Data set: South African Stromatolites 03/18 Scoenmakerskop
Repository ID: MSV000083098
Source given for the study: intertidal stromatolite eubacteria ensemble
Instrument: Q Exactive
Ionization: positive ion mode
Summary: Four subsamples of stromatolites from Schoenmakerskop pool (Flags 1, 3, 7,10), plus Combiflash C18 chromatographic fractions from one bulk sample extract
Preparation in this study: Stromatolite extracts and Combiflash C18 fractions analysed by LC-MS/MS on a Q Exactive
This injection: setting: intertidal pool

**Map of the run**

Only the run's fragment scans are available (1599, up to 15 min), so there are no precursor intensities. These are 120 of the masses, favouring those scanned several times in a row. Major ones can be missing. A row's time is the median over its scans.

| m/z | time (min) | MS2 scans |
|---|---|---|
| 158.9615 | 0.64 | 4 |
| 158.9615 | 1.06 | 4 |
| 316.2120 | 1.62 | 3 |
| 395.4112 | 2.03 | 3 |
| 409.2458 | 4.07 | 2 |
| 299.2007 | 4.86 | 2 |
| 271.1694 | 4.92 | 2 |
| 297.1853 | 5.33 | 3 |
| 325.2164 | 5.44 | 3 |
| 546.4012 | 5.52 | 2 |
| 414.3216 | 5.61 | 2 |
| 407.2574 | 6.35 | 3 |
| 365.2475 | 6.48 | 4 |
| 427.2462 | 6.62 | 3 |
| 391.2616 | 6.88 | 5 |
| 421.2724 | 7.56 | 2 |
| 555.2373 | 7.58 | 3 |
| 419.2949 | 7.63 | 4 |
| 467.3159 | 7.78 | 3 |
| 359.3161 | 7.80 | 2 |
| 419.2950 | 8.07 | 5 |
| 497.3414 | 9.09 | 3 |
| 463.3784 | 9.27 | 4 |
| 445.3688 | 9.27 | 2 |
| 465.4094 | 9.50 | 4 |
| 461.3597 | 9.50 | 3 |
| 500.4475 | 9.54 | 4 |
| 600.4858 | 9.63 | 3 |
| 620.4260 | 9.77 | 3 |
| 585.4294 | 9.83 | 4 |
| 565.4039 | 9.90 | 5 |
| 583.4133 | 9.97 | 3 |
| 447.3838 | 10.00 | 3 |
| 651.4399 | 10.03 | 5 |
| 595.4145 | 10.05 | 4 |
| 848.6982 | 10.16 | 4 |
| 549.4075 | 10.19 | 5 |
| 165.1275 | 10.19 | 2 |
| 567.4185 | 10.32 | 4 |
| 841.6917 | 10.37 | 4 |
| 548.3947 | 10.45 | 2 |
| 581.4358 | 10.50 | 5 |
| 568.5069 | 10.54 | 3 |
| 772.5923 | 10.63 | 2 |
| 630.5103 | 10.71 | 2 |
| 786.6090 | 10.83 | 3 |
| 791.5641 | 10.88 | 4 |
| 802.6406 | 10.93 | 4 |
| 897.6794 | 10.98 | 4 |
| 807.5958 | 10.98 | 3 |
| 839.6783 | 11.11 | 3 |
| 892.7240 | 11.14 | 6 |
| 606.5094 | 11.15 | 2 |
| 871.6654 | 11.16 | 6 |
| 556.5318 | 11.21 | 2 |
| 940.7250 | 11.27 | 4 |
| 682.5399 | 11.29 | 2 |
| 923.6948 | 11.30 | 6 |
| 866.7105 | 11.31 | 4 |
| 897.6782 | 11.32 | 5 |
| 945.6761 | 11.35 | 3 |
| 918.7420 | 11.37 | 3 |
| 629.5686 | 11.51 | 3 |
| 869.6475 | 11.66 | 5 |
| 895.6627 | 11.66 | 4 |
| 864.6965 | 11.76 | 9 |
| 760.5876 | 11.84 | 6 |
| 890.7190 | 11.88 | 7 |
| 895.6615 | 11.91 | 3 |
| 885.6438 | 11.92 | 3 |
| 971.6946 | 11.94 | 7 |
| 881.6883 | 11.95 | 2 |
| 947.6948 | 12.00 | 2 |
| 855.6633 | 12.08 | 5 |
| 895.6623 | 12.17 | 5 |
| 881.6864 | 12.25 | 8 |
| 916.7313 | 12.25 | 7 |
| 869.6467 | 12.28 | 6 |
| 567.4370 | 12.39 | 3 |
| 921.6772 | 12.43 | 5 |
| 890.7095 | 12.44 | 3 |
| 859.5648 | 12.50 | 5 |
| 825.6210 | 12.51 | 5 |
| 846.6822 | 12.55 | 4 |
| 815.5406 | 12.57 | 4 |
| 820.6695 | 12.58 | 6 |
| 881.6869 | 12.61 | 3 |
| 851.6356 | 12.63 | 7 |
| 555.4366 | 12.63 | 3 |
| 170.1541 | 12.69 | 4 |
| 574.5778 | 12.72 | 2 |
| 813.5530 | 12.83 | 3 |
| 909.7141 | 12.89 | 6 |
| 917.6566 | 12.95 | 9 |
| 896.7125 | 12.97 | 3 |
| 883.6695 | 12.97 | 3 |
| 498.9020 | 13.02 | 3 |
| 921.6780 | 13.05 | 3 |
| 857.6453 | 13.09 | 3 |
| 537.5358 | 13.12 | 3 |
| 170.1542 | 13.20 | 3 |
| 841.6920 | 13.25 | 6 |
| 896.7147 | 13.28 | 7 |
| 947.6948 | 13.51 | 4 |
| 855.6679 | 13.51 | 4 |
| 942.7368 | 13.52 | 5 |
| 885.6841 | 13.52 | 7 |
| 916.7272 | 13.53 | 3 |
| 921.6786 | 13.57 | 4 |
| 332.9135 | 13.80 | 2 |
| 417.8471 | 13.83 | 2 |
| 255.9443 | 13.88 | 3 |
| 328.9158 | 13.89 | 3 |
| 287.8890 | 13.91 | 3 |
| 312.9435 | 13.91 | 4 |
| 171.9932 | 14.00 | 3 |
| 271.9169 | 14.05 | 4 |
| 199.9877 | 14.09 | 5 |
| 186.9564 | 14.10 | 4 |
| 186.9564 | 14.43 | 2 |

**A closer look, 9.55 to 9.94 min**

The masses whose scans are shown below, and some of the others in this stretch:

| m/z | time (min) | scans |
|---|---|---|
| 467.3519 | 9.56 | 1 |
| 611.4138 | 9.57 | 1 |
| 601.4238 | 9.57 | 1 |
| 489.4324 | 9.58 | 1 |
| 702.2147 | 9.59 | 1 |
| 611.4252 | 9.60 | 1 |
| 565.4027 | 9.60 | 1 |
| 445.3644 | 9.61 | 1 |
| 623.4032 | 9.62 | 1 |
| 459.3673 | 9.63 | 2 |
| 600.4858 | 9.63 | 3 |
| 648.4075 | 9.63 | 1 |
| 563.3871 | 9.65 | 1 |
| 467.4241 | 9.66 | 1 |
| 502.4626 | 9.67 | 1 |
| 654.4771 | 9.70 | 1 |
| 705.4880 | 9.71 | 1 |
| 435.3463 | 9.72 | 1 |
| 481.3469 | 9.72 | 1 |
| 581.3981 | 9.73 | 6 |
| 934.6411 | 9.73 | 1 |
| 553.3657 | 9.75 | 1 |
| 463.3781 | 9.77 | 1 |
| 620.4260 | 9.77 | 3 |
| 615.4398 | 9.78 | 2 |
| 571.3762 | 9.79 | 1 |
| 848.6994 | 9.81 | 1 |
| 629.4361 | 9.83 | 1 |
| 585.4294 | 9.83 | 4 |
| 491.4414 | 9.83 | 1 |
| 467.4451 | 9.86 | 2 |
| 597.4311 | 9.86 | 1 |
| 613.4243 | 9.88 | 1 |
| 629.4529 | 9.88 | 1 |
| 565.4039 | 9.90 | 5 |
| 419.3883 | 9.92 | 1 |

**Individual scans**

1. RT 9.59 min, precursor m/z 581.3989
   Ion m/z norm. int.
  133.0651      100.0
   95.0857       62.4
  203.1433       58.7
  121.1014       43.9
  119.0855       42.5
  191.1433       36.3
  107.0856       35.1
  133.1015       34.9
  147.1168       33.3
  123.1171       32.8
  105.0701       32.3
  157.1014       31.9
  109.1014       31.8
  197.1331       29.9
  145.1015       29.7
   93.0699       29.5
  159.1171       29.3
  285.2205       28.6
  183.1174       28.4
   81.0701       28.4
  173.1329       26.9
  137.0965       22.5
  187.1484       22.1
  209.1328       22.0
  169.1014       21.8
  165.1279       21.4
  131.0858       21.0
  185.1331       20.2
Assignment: C40H53O3+; most likely C40H52O3 as [M+H]+. No structure assigned. (p = 0.92).
Assigned peaks:
  285.2205 C20H29O+
  209.1328 C16H17+
  203.1433 C14H19O+
  197.1331 C15H17+
  191.1433 C13H19O+
  187.1484 C14H19+
  185.1331 C14H17+
  183.1174 C14H15+
  173.1329 C13H17+
  169.1014 C13H13+
  165.1279 C11H17O+
  159.1171 C12H15+
  157.1014 C12H13+
  147.1168 C11H15+
  145.1015 C11H13+
  137.0965 C9H13O+
  133.1015 C10H13+
  133.0651 C9H9O+
  131.0858 C10H11+
  123.1171 C9H15+
  119.0855 C9H11+
  109.1014 C8H13+
  107.0856 C8H11+
  105.0701 C8H9+
  95.0857 C7H11+
  93.0699 C7H9+
  81.0701 C6H9+
Possible structures for C40H52O3 [M+H]+ (probability):
  Phoenicoxanthin, CC(C=CC=C(C)C=CC1=C(C)C(=O)CCC1(C)C)=CC=CC=C(C)C=CC=C(C)C=CC1=C(C)C(=O)C(O)CC1(C)C: 15%
  none of these: 85%

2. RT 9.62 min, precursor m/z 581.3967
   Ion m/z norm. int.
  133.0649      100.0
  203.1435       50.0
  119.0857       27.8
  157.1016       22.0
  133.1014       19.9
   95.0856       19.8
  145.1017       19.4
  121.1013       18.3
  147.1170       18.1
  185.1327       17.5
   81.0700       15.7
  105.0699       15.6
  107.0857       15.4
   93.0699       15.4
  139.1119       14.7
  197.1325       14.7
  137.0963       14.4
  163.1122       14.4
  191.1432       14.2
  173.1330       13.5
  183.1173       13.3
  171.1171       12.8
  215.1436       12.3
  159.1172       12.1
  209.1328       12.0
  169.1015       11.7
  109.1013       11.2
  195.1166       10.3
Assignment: C40H53O3+; most likely C40H52O3 as [M+H]+. No structure assigned. (p = 0.94).
Assigned peaks:
  215.1436 C15H19O+
  209.1328 C16H17+
  203.1435 C14H19O+
  197.1325 C15H17+
  195.1166 C15H15+
  191.1432 C13H19O+
  185.1327 C14H17+
  183.1173 C14H15+
  173.1330 C13H17+
  171.1171 C13H15+
  169.1015 C13H13+
  163.1122 C11H15O+
  159.1172 C12H15+
  157.1016 C12H13+
  147.1170 C11H15+
  145.1017 C11H13+
  139.1119 C9H15O+
  137.0963 C9H13O+
  133.1014 C10H13+
  133.0649 C9H9O+
  119.0857 C9H11+
  109.1013 C8H13+
  107.0857 C8H11+
  105.0699 C8H9+
  95.0856 C7H11+
  93.0699 C7H9+
  81.0700 C6H9+
Possible structures for C40H52O3 [M+H]+ (probability):
  Phoenicoxanthin, CC(C=CC=C(C)C=CC1=C(C)C(=O)CCC1(C)C)=CC=CC=C(C)C=CC=C(C)C=CC1=C(C)C(=O)C(O)CC1(C)C: 15%
  none of these: 85%

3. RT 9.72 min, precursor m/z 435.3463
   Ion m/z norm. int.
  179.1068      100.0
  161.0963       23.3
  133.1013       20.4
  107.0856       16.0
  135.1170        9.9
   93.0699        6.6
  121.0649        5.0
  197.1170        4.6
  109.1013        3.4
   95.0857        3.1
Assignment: [M+H]+ of C27H46O4; a weak lead is 3-O-palmitoylloliolide, CCCCCCCCCCCCCCCC(=O)OC1CC(C)(C)C2=CC(=O)OC2(C)C1 or something close to it. (p = 0.52).
Assigned peaks:
  197.1170 C11H17O3+
  179.1068 C11H15O2+
  161.0963 C11H13O+
  135.1170 C10H15+
  133.1013 C10H13+
  121.0649 C8H9O+
  107.0856 C8H11+
  93.0699 C7H9+

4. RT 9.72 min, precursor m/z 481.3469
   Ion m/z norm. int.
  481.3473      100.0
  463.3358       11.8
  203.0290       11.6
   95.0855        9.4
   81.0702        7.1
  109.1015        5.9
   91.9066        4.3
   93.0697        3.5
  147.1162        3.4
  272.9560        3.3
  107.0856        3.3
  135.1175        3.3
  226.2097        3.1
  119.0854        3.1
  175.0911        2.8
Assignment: Losses from the precursor: H2O to 463.3358. Low-mass fragments fit 135.1175 C10H15+, 119.0854 C9H11+, 109.1015 C8H13+, 107.0856 C8H11+, 95.0855 C7H11+, 93.0697 C7H9+, 81.0702 C6H9+.

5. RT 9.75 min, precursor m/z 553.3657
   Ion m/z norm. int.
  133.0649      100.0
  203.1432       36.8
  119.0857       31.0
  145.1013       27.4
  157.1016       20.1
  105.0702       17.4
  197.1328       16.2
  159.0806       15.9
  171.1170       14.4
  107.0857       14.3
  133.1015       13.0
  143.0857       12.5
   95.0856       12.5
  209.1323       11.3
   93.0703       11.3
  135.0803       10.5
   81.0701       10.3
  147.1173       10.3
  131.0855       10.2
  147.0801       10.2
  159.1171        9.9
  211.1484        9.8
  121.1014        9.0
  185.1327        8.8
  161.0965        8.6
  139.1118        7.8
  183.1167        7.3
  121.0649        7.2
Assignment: Candidate ion formulas, none certain: C31H54O6P+ 0.60. The first would be C31H53O6P as [M+H]+. Under C31H54O6P+: peaks explained: 211.1484 C16H19+, 209.1323 C16H17+, 203.1432 C14H19O+, 197.1328 C15H17+, 185.1327 C14H17+, 183.1167 C14H15+, 171.1170 C13H15+, 161.0965 C11H13O+, 159.1171 C12H15+, 159.0806 C11H11O+, 157.1016 C12H13+, 147.1173 C11H15+, 147.0801 C10H11O+, 145.1013 C11H13+, 143.0857 C11H11+, 139.1118 C9H15O+, 135.0803 C9H11O+, 133.1015 C10H13+, 133.0649 C9H9O+, 131.0855 C10H11+, 121.0649 C8H9O+, 119.0857 C9H11+, 107.0857 C8H11+, 105.0702 C8H9+, 95.0856 C7H11+, 93.0703 C7H9+, 81.0701 C6H9+.

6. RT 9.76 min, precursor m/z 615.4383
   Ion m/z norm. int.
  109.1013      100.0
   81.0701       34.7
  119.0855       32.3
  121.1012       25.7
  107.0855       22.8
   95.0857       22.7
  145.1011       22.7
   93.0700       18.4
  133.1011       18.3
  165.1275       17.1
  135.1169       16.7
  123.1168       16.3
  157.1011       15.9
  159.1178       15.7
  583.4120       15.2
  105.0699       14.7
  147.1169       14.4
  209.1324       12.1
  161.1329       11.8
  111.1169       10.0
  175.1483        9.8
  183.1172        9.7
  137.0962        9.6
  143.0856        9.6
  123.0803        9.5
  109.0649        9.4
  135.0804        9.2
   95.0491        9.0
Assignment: Ion formula probably C41H59O4+. (p = 0.64).
Assigned peaks:
  209.1324 C16H17+
  183.1172 C14H15+
  175.1483 C13H19+
  165.1275 C11H17O+
  161.1329 C12H17+
  159.1178 C12H15+
  157.1011 C12H13+
  147.1169 C11H15+
  145.1011 C11H13+
  143.0856 C11H11+
  137.0962 C9H13O+
  135.1169 C10H15+
  135.0804 C9H11O+
  133.1011 C10H13+
  123.1168 C9H15+
  123.0803 C8H11O+
  119.0855 C9H11+
  111.1169 C8H15+
  109.1013 C8H13+
  109.0649 C7H9O+
  107.0855 C8H11+
  105.0699 C8H9+
  95.0857 C7H11+
  95.0491 C6H7O+
  93.0700 C7H9+
  81.0701 C6H9+

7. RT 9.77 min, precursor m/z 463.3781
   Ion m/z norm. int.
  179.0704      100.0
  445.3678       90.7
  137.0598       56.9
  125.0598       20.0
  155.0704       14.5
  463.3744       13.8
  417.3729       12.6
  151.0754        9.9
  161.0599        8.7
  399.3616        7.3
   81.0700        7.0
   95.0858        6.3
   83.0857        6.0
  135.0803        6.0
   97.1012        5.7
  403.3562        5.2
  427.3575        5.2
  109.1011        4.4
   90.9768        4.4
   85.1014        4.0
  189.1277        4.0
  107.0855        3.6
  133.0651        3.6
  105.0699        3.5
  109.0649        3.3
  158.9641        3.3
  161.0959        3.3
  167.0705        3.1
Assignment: Ion formula probably C29H51O4+. (p = 0.67).
Assigned peaks:
  463.3744 precursor
  445.3678 C29H49O3+ loss of H2O
  427.3575 C29H47O2+ loss of 2 H2O
  417.3729 C28H49O2+ loss of CH2O2
  403.3562 C27H47O2+ loss of C2H4O2
  399.3616 C28H47O+ loss of CH2O2 + H2O
  179.0704 C10H11O3+
  161.0599 C10H9O2+
  155.0704 C8H11O3+
  151.0754 C9H11O2+
  137.0598 C8H9O2+
  135.0803 C9H11O+
  125.0598 C7H9O2+
  109.1011 C8H13+
  97.1012 C7H13+
  95.0858 C7H11+
  83.0857 C6H11+
  81.0700 C6H9+
Possible structures for C29H50O4 [M+H]+ (probability):
  Alpha-Tocospiro A, CC(=O)C1(O)C(C)=C(C)C(=O)C12CCC(C)(CCCC(C)CCCC(C)CCCC(C)C)O2: 8%
  CC(=O)C12OC(C)(CCCC(C)CCCC(C)CCCC(C)C)CCC1(O)C(=O)C(C)=C2C: 8%
  CC1=C(CCC(C)(O)CCCC(C)CCCC(C)CCCC(C)C)C(=O)C2(C)OC2(C)C1=O: 5%
  6-henicosyl-2,4-dihydroxy-3-methylbenzoic acid, CCCCCCCCCCCCCCCCCCCCCc1cc(O)c(C)c(O)c1C(=O)O: 5%
  none of these: 74%

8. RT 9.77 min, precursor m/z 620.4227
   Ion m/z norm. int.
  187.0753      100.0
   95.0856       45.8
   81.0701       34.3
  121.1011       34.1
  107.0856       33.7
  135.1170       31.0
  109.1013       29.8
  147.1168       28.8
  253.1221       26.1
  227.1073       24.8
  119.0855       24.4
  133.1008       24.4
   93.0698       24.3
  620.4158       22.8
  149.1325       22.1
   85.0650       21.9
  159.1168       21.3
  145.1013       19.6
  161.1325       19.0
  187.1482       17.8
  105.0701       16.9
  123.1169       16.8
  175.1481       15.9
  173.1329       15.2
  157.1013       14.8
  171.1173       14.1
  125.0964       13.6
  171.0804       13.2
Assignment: Low-mass fragments fit 173.1329 C13H17+, 171.1173 C13H15+, 161.1325 C12H17+, 159.1168 C12H15+, 157.1013 C12H13+, 149.1325 C11H17+, 147.1168 C11H15+, 145.1013 C11H13+, 135.1170 C10H15+, 133.1008 C10H13+, 125.0964 C8H13O+, 123.1169 C9H15+, 119.0855 C9H11+, 109.1013 C8H13+, 107.0856 C8H11+, 105.0701 C8H9+, 95.0856 C7H11+, 93.0698 C7H9+, 85.0650 C5H9O+, 81.0701 C6H9+.

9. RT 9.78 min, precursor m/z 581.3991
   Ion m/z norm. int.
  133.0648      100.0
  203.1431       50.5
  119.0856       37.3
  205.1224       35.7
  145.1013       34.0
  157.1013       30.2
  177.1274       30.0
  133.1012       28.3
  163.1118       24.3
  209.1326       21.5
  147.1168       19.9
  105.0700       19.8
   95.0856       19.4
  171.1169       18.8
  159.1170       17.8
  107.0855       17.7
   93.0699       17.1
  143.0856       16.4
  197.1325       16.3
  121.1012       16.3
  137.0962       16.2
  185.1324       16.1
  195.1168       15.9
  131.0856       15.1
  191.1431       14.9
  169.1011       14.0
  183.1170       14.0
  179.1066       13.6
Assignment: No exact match. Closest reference: Canthaxanthin (Euglenanone), CC(C=CC=C(C)C=CC1=C(C)C(=O)CCC1(C)C)=CC=CC=C(C)C=CC=C(C)C=CC1=C(C)C(=O)CCC1(C)C ([M+H]+ 565.4040), shifted by +15.9949 (+O). Likely C40H52O3, observed as [M+H]+. Likely change: an extra oxygen (hydroxylated or oxidized form). Treat the relationship as a lead only.
Assigned peaks:
  209.1326 C16H17+
  203.1431 C14H19O+
  197.1325 C15H17+
  195.1168 C15H15+
  191.1431 C13H19O+
  185.1324 C14H17+
  183.1170 C14H15+
  179.1066 C11H15O2+
  171.1169 C13H15+
  169.1011 C13H13+
  163.1118 C11H15O+
  159.1170 C12H15+
  157.1013 C12H13+
  147.1168 C11H15+
  145.1013 C11H13+
  143.0856 C11H11+
  137.0962 C9H13O+
  133.1012 C10H13+
  133.0648 C9H9O+
  131.0856 C10H11+
  119.0856 C9H11+
  107.0855 C8H11+
  105.0700 C8H9+
  95.0856 C7H11+
  93.0699 C7H9+

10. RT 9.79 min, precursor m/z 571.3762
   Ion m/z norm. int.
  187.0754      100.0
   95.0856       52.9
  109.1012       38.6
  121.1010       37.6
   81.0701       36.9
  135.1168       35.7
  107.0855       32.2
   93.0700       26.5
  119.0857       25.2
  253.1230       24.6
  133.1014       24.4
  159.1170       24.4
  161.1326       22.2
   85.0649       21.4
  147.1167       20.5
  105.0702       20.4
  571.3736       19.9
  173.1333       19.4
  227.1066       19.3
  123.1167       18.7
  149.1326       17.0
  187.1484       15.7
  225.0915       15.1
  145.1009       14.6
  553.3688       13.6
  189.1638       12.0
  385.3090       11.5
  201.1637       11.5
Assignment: Candidate ion formulas, none certain: C31H56O7P+ 0.66; C33H51N2O6+ 0.25. The first would be C31H55O7P as [M+H]+. Under C31H56O7P+: assigned ions: 385.3090 C26H41O2+, 253.1230 C17H17O2+, 227.1066 C15H15O2+, 225.0915 C15H13O2+, 201.1637 C15H21+, 189.1638 C14H21+, 187.1484 C14H19+, 187.0754 C12H11O2+, 173.1333 C13H17+, 161.1326 C12H17+, 159.1170 C12H15+, 149.1326 C11H17+, 147.1167 C11H15+, 145.1009 C11H13+, 135.1168 C10H15+, 133.1014 C10H13+, 123.1167 C9H15+, 119.0857 C9H11+, 109.1012 C8H13+, 107.0855 C8H11+, 105.0702 C8H9+, 95.0856 C7H11+, 93.0700 C7H9+, 85.0649 C5H9O+, 81.0701 C6H9+.

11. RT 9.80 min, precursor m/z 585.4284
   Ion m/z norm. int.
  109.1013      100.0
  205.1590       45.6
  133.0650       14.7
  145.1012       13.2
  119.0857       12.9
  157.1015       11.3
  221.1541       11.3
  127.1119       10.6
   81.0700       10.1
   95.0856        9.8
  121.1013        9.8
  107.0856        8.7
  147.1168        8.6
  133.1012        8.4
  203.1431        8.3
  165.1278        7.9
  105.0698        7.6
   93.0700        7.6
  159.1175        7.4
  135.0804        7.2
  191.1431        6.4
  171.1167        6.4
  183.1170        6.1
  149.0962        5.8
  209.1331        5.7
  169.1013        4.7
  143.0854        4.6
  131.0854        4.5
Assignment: Ion formula C40H57O3+; adduct and structure open. (p = 0.99).
Assigned peaks:
  221.1541 C14H21O2+
  209.1331 C16H17+
  205.1590 C14H21O+
  203.1431 C14H19O+
  191.1431 C13H19O+
  183.1170 C14H15+
  171.1167 C13H15+
  169.1013 C13H13+
  165.1278 C11H17O+
  159.1175 C12H15+
  157.1015 C12H13+
  149.0962 C10H13O+
  147.1168 C11H15+
  145.1012 C11H13+
  143.0854 C11H11+
  135.0804 C9H11O+
  133.1012 C10H13+
  133.0650 C9H9O+
  131.0854 C10H11+
  127.1119 C8H15O+
  119.0857 C9H11+
  109.1013 C8H13+
  107.0856 C8H11+
  105.0698 C8H9+
  95.0856 C7H11+
  93.0700 C7H9+
  81.0700 C6H9+

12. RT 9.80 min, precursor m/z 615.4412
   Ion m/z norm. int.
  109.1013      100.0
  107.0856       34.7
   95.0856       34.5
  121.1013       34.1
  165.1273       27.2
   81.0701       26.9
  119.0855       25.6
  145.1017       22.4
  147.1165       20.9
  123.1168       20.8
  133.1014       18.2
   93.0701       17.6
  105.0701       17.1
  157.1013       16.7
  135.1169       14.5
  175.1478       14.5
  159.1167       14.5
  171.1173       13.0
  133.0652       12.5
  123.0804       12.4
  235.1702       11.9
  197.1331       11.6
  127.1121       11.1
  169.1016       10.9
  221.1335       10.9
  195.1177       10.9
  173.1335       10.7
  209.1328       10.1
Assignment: Best formula C41H58O4 as [M+H]+; not identified further.
Assigned peaks:
  235.1702 C15H23O2+
  221.1335 C17H17+
  209.1328 C16H17+
  197.1331 C15H17+
  195.1177 C15H15+
  175.1478 C13H19+
  173.1335 C13H17+
  171.1173 C13H15+
  169.1016 C13H13+
  165.1273 C11H17O+
  159.1167 C12H15+
  157.1013 C12H13+
  147.1165 C11H15+
  145.1017 C11H13+
  135.1169 C10H15+
  133.1014 C10H13+
  133.0652 C9H9O+
  127.1121 C8H15O+
  123.1168 C9H15+
  123.0804 C8H11O+
  119.0855 C9H11+
  109.1013 C8H13+
  107.0856 C8H11+
  105.0701 C8H9+
  95.0856 C7H11+
  93.0701 C7H9+
  81.0701 C6H9+

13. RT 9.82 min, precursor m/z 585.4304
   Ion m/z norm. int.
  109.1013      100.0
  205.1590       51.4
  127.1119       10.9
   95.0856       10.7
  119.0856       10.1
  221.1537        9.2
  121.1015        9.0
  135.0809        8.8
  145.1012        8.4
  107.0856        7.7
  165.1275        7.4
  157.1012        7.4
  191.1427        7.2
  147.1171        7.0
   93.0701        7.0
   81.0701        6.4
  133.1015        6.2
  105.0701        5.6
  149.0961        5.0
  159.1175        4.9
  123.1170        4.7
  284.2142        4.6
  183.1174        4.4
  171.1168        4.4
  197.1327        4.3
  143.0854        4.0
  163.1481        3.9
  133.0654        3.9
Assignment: Ion formula C40H57O3+; adduct and structure open. (p = 0.99). Likely class: Prenol lipids.
Assigned peaks:
  221.1537 C14H21O2+
  205.1590 C14H21O+
  197.1327 C15H17+
  191.1427 C13H19O+
  183.1174 C14H15+
  171.1168 C13H15+
  165.1275 C11H17O+
  159.1175 C12H15+
  157.1012 C12H13+
  149.0961 C10H13O+
  147.1171 C11H15+
  145.1012 C11H13+
  143.0854 C11H11+
  135.0809 C9H11O+
  133.1015 C10H13+
  127.1119 C8H15O+
  123.1170 C9H15+
  119.0856 C9H11+
  109.1013 C8H13+
  107.0856 C8H11+
  105.0701 C8H9+
  95.0856 C7H11+
  93.0701 C7H9+
  81.0701 C6H9+

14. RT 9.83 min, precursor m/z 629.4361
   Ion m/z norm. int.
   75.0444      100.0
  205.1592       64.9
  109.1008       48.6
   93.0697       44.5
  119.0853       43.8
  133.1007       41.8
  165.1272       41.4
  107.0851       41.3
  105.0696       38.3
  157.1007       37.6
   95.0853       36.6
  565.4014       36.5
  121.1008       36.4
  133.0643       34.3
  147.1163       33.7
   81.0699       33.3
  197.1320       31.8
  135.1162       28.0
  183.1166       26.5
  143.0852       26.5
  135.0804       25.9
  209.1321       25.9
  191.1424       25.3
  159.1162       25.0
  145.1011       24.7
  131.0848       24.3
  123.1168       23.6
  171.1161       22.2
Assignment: Low-mass fragments fit 165.1272 C11H17O+, 157.1007 C12H13+, 145.1011 C11H13+, 143.0852 C11H11+, 135.0804 C9H11O+, 133.1007 C10H13+, 123.1168 C9H15+, 119.0853 C9H11+, 109.1008 C8H13+, 107.0851 C8H11+, 105.0696 C8H9+, 95.0853 C7H11+, 93.0697 C7H9+, 81.0699 C6H9+, 75.0444 C3H7O2+.

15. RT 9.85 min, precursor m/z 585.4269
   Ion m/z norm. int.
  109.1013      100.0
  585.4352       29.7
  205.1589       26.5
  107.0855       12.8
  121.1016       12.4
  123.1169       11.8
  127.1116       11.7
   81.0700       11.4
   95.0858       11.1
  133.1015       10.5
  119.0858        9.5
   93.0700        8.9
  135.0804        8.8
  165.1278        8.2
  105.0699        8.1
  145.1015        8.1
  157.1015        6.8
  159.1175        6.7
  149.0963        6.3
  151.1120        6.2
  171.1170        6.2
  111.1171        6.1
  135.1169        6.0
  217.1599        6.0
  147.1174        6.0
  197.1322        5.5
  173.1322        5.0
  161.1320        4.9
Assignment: Low-mass fragments fit 173.1322 C13H17+, 171.1170 C13H15+, 165.1278 C11H17O+, 159.1175 C12H15+, 157.1015 C12H13+, 151.1120 C10H15O+, 149.0963 C10H13O+, 147.1174 C11H15+, 145.1015 C11H13+, 135.1169 C10H15+, 135.0804 C9H11O+, 133.1015 C10H13+, 127.1116 C8H15O+, 123.1169 C9H15+, 119.0858 C9H11+, 111.1171 C8H15+, 109.1013 C8H13+, 107.0855 C8H11+, 105.0699 C8H9+, 95.0858 C7H11+, 93.0700 C7H9+, 81.0700 C6H9+.

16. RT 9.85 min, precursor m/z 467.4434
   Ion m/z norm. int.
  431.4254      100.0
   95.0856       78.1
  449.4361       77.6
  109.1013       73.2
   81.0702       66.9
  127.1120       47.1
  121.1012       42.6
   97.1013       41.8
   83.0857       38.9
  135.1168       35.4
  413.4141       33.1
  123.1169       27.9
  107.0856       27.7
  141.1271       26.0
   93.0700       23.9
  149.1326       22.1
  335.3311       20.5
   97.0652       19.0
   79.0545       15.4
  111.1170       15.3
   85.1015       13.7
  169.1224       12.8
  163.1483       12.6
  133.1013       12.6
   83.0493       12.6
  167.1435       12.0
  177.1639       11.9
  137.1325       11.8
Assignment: Low-mass fragments fit 169.1224 C10H17O2+, 167.1435 C11H19O+, 163.1483 C12H19+, 149.1326 C11H17+, 137.1325 C10H17+, 135.1168 C10H15+, 133.1013 C10H13+, 127.1120 C8H15O+, 123.1169 C9H15+, 111.1170 C8H15+, 109.1013 C8H13+, 107.0856 C8H11+, 97.1013 C7H13+, 97.0652 C6H9O+, 95.0856 C7H11+, 93.0700 C7H9+, 85.1015 C6H13+, 83.0857 C6H11+, 83.0493 C5H7O+, 81.0702 C6H9+, 79.0545 C6H7+.

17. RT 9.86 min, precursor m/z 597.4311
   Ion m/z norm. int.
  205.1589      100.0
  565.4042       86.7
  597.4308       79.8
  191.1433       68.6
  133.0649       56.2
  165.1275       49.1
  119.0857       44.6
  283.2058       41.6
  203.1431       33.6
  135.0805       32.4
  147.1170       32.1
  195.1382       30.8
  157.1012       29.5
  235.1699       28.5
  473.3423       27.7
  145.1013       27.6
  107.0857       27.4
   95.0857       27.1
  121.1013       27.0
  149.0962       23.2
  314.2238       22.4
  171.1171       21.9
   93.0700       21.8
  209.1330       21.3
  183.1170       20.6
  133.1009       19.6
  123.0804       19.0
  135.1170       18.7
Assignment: Losses from the precursor: CH4O to 565.4042. Candidate ion formulas, none certain: C41H57O3+ 0.83. The first would be C41H56O3 as [M+H]+. Under C41H57O3+: assigned ions: 565.4042 C40H53O2+, 473.3423 C33H45O2+, 283.2058 C20H27O+, 235.1699 C15H23O2+, 209.1330 C16H17+, 205.1589 C14H21O+, 203.1431 C14H19O+, 195.1382 C12H19O2+, 191.1433 C13H19O+, 183.1170 C14H15+, 171.1171 C13H15+, 165.1275 C11H17O+, 157.1012 C12H13+, 149.0962 C10H13O+, 147.1170 C11H15+, 145.1013 C11H13+, 135.1170 C10H15+, 135.0805 C9H11O+, 133.1009 C10H13+, 133.0649 C9H9O+, 123.0804 C8H11O+, 119.0857 C9H11+, 107.0857 C8H11+, 95.0857 C7H11+, 93.0700 C7H9+.

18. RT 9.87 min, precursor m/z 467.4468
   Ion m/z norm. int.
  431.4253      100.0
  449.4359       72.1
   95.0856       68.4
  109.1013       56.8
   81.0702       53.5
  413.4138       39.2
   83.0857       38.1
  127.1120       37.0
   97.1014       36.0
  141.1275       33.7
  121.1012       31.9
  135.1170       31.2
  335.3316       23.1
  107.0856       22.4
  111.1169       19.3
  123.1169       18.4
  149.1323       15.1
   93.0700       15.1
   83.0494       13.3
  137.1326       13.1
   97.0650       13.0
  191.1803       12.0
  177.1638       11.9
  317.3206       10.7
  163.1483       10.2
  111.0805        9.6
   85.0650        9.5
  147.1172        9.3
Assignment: C30H59O3+; most likely C30H58O3 as [M+H]+. No structure assigned. (p = 0.78).
Assigned peaks:
  449.4359 C30H57O2+ loss of H2O
  431.4253 C30H55O+ loss of 2 H2O
  413.4138 C30H53+ loss of 3 H2O
  335.3316 C23H43O+
  191.1803 C14H23+
  177.1638 C13H21+
  163.1483 C12H19+
  149.1323 C11H17+
  147.1172 C11H15+
  141.1275 C9H17O+
  137.1326 C10H17+
  135.1170 C10H15+
  127.1120 C8H15O+
  123.1169 C9H15+
  111.1169 C8H15+
  111.0805 C7H11O+
  109.1013 C8H13+
  107.0856 C8H11+
  97.1014 C7H13+
  97.0650 C6H9O+
  95.0856 C7H11+
  93.0700 C7H9+
  85.0650 C5H9O+
  83.0857 C6H11+
  83.0494 C5H7O+
  81.0702 C6H9+

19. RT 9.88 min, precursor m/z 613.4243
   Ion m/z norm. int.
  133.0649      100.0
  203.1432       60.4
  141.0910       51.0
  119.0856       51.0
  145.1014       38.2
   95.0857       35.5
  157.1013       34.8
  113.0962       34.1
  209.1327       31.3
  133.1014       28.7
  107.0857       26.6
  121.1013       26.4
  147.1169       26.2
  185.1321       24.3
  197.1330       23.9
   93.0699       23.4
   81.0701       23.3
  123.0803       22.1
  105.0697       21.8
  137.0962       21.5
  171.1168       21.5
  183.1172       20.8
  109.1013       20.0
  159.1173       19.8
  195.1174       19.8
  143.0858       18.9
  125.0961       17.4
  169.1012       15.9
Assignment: Ion formula probably C41H57O4+. (p = 0.80).
Assigned peaks:
  209.1327 C16H17+
  203.1432 C14H19O+
  197.1330 C15H17+
  195.1174 C15H15+
  185.1321 C14H17+
  183.1172 C14H15+
  171.1168 C13H15+
  169.1012 C13H13+
  159.1173 C12H15+
  157.1013 C12H13+
  147.1169 C11H15+
  145.1014 C11H13+
  143.0858 C11H11+
  141.0910 C8H13O2+
  137.0962 C9H13O+
  133.1014 C10H13+
  133.0649 C9H9O+
  125.0961 C8H13O+
  123.0803 C8H11O+
  119.0856 C9H11+
  113.0962 C7H13O+
  109.1013 C8H13+
  107.0857 C8H11+
  105.0697 C8H9+
  95.0857 C7H11+
  93.0699 C7H9+
  81.0701 C6H9+

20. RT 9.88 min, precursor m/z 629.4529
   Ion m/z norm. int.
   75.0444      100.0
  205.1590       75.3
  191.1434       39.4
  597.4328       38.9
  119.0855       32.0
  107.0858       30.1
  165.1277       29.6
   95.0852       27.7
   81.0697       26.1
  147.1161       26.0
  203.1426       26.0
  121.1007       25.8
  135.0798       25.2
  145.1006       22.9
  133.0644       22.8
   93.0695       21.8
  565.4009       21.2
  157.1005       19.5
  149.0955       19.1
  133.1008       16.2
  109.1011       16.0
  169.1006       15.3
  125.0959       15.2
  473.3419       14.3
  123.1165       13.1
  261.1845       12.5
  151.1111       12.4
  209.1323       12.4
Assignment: Low-mass fragments fit 165.1277 C11H17O+, 133.1008 C10H13+, 125.0959 C8H13O+, 123.1165 C9H15+, 119.0855 C9H11+, 109.1011 C8H13+, 107.0858 C8H11+, 95.0852 C7H11+, 93.0695 C7H9+, 81.0697 C6H9+, 75.0444 C3H7O2+.

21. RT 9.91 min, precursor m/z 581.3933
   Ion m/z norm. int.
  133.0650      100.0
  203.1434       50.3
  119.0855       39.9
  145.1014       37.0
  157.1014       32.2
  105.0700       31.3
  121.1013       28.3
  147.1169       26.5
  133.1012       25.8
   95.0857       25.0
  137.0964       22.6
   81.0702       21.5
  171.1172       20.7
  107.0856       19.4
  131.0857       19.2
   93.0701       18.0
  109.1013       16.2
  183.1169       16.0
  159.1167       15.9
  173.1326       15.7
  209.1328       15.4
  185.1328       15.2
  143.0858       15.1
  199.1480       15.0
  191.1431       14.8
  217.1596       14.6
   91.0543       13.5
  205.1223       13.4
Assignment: Low-mass fragments fit 173.1326 C13H17+, 171.1172 C13H15+, 159.1167 C12H15+, 157.1014 C12H13+, 147.1169 C11H15+, 145.1014 C11H13+, 143.0858 C11H11+, 137.0964 C9H13O+, 133.1012 C10H13+, 131.0857 C10H11+, 119.0855 C9H11+, 109.1013 C8H13+, 107.0856 C8H11+, 105.0700 C8H9+, 95.0857 C7H11+, 93.0701 C7H9+, 91.0543 C7H7+, 81.0702 C6H9+.

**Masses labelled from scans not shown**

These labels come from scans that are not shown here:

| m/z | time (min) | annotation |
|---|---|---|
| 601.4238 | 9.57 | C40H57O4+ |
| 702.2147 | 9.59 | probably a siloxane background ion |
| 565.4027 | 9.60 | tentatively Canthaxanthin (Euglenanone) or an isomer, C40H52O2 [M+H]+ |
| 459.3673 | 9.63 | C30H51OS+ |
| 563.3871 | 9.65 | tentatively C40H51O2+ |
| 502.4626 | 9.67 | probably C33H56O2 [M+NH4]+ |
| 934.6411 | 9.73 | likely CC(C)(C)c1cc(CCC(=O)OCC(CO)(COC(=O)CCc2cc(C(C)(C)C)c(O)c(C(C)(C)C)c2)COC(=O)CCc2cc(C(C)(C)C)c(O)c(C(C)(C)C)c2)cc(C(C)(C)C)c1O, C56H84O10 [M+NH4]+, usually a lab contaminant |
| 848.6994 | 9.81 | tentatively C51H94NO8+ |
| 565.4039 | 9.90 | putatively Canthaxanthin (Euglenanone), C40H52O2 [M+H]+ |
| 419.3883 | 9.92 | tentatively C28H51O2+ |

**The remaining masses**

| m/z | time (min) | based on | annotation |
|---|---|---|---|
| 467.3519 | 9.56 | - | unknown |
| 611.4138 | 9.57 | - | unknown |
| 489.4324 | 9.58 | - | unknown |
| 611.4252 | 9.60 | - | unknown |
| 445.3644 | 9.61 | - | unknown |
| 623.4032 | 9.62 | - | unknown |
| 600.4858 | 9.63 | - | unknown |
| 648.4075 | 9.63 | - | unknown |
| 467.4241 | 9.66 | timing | probably [M+H-H2O]+ of the molecule that gives 502.4626 (C33H56O2) |
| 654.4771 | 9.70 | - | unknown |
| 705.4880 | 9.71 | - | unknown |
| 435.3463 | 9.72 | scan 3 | tentatively 3-O-palmitoylloliolide or an isomer, C27H46O4 [M+H]+ |
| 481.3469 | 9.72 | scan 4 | unknown |
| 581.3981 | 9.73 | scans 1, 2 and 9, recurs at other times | probably C40H52O3 [M+H]+ (perhaps background, or a peak's tail) |
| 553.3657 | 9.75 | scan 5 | unknown |
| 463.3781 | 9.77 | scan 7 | tentatively C29H51O4+ |
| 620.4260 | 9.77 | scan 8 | unknown |
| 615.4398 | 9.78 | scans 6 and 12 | probably C41H58O4 [M+H]+ |
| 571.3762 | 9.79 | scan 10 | unknown |
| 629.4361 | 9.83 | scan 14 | unknown |
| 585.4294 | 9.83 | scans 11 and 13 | C40H57O3+ |
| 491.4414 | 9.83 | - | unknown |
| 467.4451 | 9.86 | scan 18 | probably C30H58O3 [M+H]+ |
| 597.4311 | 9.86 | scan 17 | unknown |
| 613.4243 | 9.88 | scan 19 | tentatively C41H57O4+ |
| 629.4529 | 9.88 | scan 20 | unknown |

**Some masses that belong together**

- At 9.67 min, 2 masses probably come from one molecule, C33H56O2: 502.4626 [M+NH4]+ and 467.4241 [M+H-H2O]+.